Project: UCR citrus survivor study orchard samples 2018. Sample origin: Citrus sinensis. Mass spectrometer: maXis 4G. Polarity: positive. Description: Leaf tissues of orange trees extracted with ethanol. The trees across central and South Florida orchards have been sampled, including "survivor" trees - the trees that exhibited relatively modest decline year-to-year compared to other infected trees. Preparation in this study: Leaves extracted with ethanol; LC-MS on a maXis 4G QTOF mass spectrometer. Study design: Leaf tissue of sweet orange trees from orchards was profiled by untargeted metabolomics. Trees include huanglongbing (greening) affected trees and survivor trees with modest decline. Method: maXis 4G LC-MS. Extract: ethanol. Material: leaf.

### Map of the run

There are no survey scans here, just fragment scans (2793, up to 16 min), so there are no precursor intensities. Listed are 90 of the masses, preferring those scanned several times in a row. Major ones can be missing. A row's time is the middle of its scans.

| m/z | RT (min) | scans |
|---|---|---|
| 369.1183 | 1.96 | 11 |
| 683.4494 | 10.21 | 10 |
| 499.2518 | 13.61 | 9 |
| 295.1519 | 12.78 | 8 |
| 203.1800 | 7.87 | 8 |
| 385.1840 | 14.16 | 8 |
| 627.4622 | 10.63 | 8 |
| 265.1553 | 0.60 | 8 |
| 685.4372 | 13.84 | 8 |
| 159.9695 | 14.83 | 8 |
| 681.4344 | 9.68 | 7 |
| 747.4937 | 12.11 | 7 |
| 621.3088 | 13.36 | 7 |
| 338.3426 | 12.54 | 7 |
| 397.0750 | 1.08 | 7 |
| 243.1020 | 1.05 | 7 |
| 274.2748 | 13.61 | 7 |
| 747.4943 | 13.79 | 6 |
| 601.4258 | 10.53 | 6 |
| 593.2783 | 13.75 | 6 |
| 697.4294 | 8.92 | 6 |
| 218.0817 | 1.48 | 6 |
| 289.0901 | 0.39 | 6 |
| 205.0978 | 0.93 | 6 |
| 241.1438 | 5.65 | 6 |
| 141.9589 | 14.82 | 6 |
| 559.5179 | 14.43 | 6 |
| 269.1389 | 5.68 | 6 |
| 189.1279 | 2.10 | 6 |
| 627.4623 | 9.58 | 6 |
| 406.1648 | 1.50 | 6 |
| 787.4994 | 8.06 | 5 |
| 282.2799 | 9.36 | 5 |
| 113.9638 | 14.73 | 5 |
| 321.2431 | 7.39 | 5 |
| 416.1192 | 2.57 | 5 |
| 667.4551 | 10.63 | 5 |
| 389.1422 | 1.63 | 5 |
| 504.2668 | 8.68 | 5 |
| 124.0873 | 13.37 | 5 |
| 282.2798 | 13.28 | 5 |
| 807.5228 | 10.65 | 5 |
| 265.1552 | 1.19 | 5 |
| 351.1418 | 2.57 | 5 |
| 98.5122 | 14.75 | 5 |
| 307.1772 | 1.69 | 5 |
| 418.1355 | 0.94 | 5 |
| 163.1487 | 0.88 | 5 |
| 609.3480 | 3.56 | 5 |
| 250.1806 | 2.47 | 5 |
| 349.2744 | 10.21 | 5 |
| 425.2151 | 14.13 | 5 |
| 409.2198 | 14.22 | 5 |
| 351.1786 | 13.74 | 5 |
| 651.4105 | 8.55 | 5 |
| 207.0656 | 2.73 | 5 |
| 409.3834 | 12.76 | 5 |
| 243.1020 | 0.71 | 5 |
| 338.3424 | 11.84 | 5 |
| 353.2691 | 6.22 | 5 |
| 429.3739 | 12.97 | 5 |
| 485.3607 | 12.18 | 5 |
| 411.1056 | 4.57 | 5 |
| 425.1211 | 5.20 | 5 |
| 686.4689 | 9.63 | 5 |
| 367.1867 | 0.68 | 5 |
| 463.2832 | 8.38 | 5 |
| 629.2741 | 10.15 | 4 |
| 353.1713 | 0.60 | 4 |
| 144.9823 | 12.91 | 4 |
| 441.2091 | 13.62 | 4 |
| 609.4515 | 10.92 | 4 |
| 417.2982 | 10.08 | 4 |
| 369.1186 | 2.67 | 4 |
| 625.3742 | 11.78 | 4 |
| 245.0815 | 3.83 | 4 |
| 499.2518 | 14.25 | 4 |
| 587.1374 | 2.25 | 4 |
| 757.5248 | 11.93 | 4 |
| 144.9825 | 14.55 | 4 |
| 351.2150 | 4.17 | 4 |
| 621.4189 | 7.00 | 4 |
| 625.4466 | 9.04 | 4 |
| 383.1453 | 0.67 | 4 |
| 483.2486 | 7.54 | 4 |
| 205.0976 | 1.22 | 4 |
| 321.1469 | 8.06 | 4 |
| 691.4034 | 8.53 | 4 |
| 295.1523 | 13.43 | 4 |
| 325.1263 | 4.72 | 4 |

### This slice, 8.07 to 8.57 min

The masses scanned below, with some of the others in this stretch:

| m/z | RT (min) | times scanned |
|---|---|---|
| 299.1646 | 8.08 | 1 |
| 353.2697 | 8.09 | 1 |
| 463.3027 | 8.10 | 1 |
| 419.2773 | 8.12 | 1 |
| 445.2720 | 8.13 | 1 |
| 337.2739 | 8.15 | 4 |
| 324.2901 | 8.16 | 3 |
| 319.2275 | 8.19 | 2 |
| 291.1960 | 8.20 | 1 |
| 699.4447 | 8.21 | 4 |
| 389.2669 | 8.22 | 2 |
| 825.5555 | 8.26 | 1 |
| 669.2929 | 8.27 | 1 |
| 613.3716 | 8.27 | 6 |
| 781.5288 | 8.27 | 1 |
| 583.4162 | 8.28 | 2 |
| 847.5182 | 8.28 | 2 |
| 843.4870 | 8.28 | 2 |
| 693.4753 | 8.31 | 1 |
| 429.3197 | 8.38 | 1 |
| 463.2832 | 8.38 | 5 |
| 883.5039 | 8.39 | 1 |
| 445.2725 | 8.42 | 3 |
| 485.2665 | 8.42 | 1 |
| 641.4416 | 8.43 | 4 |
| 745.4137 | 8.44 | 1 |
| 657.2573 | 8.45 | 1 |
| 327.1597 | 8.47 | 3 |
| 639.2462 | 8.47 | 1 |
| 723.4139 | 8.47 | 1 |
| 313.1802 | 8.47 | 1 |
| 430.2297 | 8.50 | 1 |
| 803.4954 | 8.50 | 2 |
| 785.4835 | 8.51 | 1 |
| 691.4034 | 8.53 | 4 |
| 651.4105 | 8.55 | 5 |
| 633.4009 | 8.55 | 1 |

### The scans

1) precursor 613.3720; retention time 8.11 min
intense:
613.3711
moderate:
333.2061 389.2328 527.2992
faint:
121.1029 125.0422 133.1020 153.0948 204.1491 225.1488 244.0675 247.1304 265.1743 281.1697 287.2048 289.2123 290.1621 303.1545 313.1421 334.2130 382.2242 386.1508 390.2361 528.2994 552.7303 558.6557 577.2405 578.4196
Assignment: Composition C34H54NaO8+; not identified further.
Peak formulas, by exact mass:
  133.1020 C10H13+
  225.1488 C13H21O3+
  247.1304 C13H20NaO3+
  313.1421 C17H22NaO4+
  333.2061 C20H29O4+
  389.2328 C23H33O5+
  613.3711 precursor

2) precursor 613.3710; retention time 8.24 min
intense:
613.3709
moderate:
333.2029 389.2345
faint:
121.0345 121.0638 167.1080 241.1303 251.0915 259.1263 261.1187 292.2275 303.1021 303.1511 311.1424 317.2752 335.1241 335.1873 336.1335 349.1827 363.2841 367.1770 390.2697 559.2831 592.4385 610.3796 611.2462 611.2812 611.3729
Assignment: Ion formula probably C34H54NaO8+. A better scan would help confirm this.

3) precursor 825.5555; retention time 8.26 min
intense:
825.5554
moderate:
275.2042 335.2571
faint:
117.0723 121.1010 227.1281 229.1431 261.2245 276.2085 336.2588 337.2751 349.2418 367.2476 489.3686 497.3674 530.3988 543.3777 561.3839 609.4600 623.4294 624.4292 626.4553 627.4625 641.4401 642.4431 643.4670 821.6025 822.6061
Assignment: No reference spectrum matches. No confident formula. By mass alone: 121.1010 C9H13+.

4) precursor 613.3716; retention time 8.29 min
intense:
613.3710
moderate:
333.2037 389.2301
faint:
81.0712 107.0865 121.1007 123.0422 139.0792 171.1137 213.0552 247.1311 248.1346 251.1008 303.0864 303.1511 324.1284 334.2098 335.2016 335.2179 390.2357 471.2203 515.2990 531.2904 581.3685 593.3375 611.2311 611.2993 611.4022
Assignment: Ion formula probably C34H54NaO8+.
Peak formulas, by exact mass:
  107.0865 C8H11+
  121.1007 C9H13+
  123.0422 C5H8NaO2+
  213.0552 C13H9O3+
  247.1311 C13H20NaO3+
  303.0864 C16H15O6+
  333.2037 C18H30NaO4+
  335.2016 C23H27O2+
  389.2301 C21H34NaO5+
  613.3710 precursor
Ranked candidates for C34H54O8 [M+Na]+:
  0.04 CC(=O)OCC1(C)C(O)CCC2(C)C1CCC1(C)C2CC=C2C3CC(C)(C)C(O)C(OC(C)=O)C3(CO)C(O)CC21C
  0.03 CC(=O)OCC1(C)C(O)CCC2(C)C1CCC1(C)C2CC=C2C3CC(C)(C)C(O)C(O)C3(COC(C)=O)C(O)CC21C
  0.03 CC(=O)OC1C(O)C2(CO)C(CC1(C)C)C1=CCC3C4(C)CCC(O)C(C)(C)C4CCC3(C)C1(C)C(OC(C)=O)C2O
  0.90 something else

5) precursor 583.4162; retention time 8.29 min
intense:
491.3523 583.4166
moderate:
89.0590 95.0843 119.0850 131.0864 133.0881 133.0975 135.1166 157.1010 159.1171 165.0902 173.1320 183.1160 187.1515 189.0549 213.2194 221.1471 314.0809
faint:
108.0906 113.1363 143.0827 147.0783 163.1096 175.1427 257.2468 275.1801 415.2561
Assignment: Ion formula probably C40H55O3+. A better scan would help confirm this.
Peak formulas, by exact mass:
  119.0850 C9H11+
  131.0864 C10H11+
  135.1166 C10H15+
  157.1010 C12H13+
  159.1171 C12H15+
  165.0902 C10H13O2+
  173.1320 C13H17+
  183.1160 C14H15+
  189.0549 C11H9O3+
  257.2468 C16H33O2+
  275.1801 C21H23+
  491.3523 C33H47O3+ (loss of C7H8)
  583.4166 precursor
Ranked candidates:
  0.17 9'-cis-neoxanthin, CC(C=C=C1C(C)(C)CC(O)CC1(C)O)=CC=CC(C)=CC=CC=C(C)C=CC=C(C)C=CC12OC1(C)CC(O)CC2(C)C as [M+H-H2O]+
  0.09 Adonixanthin, CC(C=CC=C(C)C=CC1=C(C)CC(O)CC1(C)C)=CC=CC=C(C)C=CC=C(C)C=CC1=C(C)C(=O)C(O)CC1(C)C as [M+H]+
  0.06 7,8-Didehydrodeepoxysalmoxanthin/ Gobiusxanthin, CC(C#CC1=C(C)CC(O)CC1(C)C)=CC=CC(C)=CC=CC=C(C)C=CC=C(C)C=CC1(O)C(C)=CC(O)CC1(C)C as [M+H]+
  0.68 something else

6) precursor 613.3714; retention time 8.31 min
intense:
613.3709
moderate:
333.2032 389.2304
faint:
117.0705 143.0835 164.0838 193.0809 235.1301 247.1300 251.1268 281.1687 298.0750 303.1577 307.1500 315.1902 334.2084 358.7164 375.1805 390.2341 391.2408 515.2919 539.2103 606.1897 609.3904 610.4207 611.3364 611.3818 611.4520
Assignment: Ion formula probably C34H54NaO8+.
Peak formulas, by exact mass:
  117.0705 C9H9+
  235.1301 C12H20NaO3+
  247.1300 C13H20NaO3+
  303.1577 C16H24NaO4+
  333.2032 C18H30NaO4+
  375.1805 C21H27O6+
  389.2304 C21H34NaO5+
  613.3709 precursor

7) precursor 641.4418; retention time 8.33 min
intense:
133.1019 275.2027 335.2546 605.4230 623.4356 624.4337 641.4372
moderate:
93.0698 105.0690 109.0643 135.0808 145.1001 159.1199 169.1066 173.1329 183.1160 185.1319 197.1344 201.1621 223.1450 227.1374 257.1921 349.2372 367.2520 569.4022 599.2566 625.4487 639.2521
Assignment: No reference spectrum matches. No confident formula. By mass alone: 173.1329 C13H17+, 135.0808 C9H11O+, 133.1019 C10H13+, 93.0698 C7H9+.

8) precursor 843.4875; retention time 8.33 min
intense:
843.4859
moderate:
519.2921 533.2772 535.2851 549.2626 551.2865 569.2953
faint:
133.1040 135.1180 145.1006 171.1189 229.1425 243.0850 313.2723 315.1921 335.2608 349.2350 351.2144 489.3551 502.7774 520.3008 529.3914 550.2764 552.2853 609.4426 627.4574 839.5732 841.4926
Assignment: Ion formula probably C45H72NaO13+. A better scan would help confirm this.
Peak formulas, by exact mass:
  145.1006 C11H13+
  243.0850 C9H16NaO6+
  315.1921 C18H28NaO3+
  349.2350 C19H34NaO4+
  351.2144 C18H32NaO5+
  489.3551 C28H50NaO5+
  519.2921 C27H44NaO8+
  520.3008 C27H45NaO8+•
  529.3914 C33H53O5+
  533.2772 C29H41O9+
  551.2865 C29H43O10+
  627.4574 C37H64NaO6+
  843.4859 precursor

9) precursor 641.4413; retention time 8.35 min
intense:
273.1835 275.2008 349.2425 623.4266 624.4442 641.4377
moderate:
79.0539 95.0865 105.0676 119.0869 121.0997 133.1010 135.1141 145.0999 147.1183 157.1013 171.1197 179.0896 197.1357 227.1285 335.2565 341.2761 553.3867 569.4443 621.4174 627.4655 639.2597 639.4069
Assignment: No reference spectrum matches. No confident formula. By mass alone: 157.1013 C12H13+, 133.1010 C10H13+, 79.0539 C6H7+.

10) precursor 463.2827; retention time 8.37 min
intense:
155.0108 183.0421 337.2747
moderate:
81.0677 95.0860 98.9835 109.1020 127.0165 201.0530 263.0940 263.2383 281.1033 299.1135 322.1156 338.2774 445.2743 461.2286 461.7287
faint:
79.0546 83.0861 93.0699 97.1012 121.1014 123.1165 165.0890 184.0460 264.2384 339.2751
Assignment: Tentatively CCCCCC=CCC=CCCCCCCCC(=O)OCC(O)COP(=O)(O)OCC or a related isomer (C23H43O7P, [M+H]+). Class: Glycerophospholipids.
Peak formulas, by exact mass:
  79.0546 C6H7+
  95.0860 C7H11+
  98.9835 H4O4P+
  109.1020 C8H13+
  121.1014 C9H13+
  127.0165 C2H8O4P+
  155.0108 C3H8O5P+
  183.0421 C5H12O5P+
  201.0530 C5H14O6P+
  337.2747 C21H37O3+ (loss of C2H7O4P)
Ranked candidates for C23H43O7P [M+H]+:
  0.41 CCCCCC=CCC=CCCCCCCCC(=O)OCC(O)COP(=O)(O)OCC
  0.05 CCCCCC=CCC=CCCCCCCCC(=O)OC(CO)COP(=O)(O)OCC (in silico)
  0.54 something else

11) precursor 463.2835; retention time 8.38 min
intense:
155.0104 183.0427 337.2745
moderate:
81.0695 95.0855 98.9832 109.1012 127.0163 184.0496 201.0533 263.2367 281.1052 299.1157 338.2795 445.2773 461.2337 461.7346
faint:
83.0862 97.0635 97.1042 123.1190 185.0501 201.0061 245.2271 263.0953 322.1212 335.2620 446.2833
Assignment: Tentatively CCCCCC=CCC=CCCCCCCCC(=O)OCC(O)COP(=O)(O)OCC or a related isomer (C23H43O7P, [M+H]+). Class: Glycerophospholipids.
Peak formulas, by exact mass:
  81.0695 C6H9+
  95.0855 C7H11+
  109.1012 C8H13+
  127.0163 C2H8O4P+
  155.0104 C3H8O5P+
  183.0427 C5H12O5P+
  201.0533 C5H14O6P+
  263.2367 C18H31O+
  337.2745 C21H37O3+ (loss of C2H7O4P)
Ranked candidates for C23H43O7P [M+H]+:
  0.41 CCCCCC=CCC=CCCCCCCCC(=O)OCC(O)COP(=O)(O)OCC
  0.05 CCCCCC=CCC=CCCCCCCCC(=O)OC(CO)COP(=O)(O)OCC (in silico)
  0.54 something else

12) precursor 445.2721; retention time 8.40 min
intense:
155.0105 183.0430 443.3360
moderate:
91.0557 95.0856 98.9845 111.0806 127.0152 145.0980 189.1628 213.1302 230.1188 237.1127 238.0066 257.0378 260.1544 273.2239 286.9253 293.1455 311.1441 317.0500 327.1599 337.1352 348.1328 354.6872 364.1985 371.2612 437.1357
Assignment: Ion formula probably C23H42O6P+. Another ion of the same compound would help confirm this.

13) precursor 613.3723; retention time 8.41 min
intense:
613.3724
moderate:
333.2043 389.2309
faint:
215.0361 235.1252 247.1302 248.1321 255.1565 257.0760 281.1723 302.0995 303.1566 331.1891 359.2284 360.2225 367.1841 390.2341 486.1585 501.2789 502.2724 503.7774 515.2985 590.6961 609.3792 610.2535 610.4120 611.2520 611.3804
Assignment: Composition C34H54NaO8+; not identified further.
Peak formulas, by exact mass:
  247.1302 C13H20NaO3+
  255.1565 C12H24NaO4+
  281.1723 C14H26NaO4+
  302.0995 C13H18O8+•
  303.1566 C16H24NaO4+
  331.1891 C18H28NaO4+
  333.2043 C18H30NaO4+
  613.3724 precursor

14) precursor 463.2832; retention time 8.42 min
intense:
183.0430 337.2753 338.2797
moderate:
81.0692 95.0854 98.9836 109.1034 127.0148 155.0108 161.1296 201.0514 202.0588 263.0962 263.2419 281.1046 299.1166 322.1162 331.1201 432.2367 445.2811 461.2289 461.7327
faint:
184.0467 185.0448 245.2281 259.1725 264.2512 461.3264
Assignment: Composition C23H44O7P+; not identified further. A better scan would help confirm this.

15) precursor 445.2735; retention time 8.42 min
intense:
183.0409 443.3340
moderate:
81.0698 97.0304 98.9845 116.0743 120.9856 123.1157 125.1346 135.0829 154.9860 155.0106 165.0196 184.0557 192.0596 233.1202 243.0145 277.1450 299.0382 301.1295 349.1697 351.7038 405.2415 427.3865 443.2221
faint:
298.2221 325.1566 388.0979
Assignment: Ion formula probably C23H42O6P+. Another ion of the same compound would help confirm this.

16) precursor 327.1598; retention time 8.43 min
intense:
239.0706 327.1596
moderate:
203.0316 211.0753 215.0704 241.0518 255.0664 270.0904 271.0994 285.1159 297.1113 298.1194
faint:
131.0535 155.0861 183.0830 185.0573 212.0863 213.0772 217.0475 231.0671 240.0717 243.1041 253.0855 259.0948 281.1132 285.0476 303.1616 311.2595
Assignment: Composition C20H23O4+; not identified further. A better scan would help confirm this.

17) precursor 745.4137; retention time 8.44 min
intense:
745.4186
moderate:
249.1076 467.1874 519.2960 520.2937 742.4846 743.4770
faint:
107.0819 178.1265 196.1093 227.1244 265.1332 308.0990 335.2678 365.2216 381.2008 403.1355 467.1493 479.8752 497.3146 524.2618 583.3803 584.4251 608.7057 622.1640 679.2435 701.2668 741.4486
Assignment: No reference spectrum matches. No confident formula. By mass alone: 107.0819 C3H11N2O2+.

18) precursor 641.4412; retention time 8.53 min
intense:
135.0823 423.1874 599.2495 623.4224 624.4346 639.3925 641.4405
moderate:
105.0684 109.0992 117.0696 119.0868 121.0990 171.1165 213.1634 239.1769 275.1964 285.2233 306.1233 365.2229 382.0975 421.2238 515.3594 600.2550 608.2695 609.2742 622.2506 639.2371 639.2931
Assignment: Ion formula probably C39H61O7+. A better scan would help confirm this. Some main peaks are unassigned, so the spectrum may be mixed.

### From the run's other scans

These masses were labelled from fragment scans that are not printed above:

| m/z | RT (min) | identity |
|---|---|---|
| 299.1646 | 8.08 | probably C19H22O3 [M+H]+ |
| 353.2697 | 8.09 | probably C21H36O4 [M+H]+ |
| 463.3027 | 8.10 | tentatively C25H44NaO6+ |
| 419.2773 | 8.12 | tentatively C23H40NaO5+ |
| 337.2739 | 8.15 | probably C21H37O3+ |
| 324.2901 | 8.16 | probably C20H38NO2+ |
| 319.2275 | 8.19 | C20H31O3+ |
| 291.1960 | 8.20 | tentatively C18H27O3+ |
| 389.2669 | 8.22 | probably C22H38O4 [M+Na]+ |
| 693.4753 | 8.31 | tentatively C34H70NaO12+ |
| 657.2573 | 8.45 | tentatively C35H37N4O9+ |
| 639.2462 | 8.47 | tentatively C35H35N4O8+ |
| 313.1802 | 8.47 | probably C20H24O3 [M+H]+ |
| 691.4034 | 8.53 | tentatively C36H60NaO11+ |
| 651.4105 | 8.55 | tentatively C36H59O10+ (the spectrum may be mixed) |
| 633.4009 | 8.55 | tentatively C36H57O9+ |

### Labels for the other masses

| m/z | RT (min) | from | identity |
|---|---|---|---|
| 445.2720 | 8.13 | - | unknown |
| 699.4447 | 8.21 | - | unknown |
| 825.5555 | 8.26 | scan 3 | unknown |
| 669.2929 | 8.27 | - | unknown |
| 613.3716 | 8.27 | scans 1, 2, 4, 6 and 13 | C34H54NaO8+ |
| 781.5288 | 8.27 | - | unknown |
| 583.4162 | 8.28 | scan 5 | tentatively C40H55O3+ |
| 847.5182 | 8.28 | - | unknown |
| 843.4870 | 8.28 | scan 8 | tentatively C45H72NaO13+ |
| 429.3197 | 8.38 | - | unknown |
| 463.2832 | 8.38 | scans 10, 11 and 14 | tentatively CCCCCC=CCC=CCCCCCCCC(=O)OCC(O)COP(=O)(O)OCC or an isomer, C23H43O7P [M+H]+ |
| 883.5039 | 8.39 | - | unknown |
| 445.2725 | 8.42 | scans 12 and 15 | tentatively C23H42O6P+ |
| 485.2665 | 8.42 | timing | probably [M+Na]+ of the molecule that gives 463.2832 (tentatively CCCCCC=CCC=CCCCCCCCC(=O)OCC(O)COP(=O)(O)OCC or an isomer) |
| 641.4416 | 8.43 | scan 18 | tentatively C39H61O7+ (the spectrum may be mixed) |
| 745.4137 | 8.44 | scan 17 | unknown |
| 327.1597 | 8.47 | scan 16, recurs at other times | probably C20H23O4+ (perhaps background, or a peak's tail) |
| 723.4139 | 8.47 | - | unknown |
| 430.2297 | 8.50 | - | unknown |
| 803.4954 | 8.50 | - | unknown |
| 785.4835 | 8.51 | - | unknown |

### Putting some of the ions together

- At 8.38 min, 2 masses probably come from one molecule, tentatively CCCCCC=CCC=CCCCCCCCC(=O)OCC(O)COP(=O)(O)OCC or an isomer (C23H43O7P): 463.2832 [M+H]+ and 485.2665 [M+Na]+.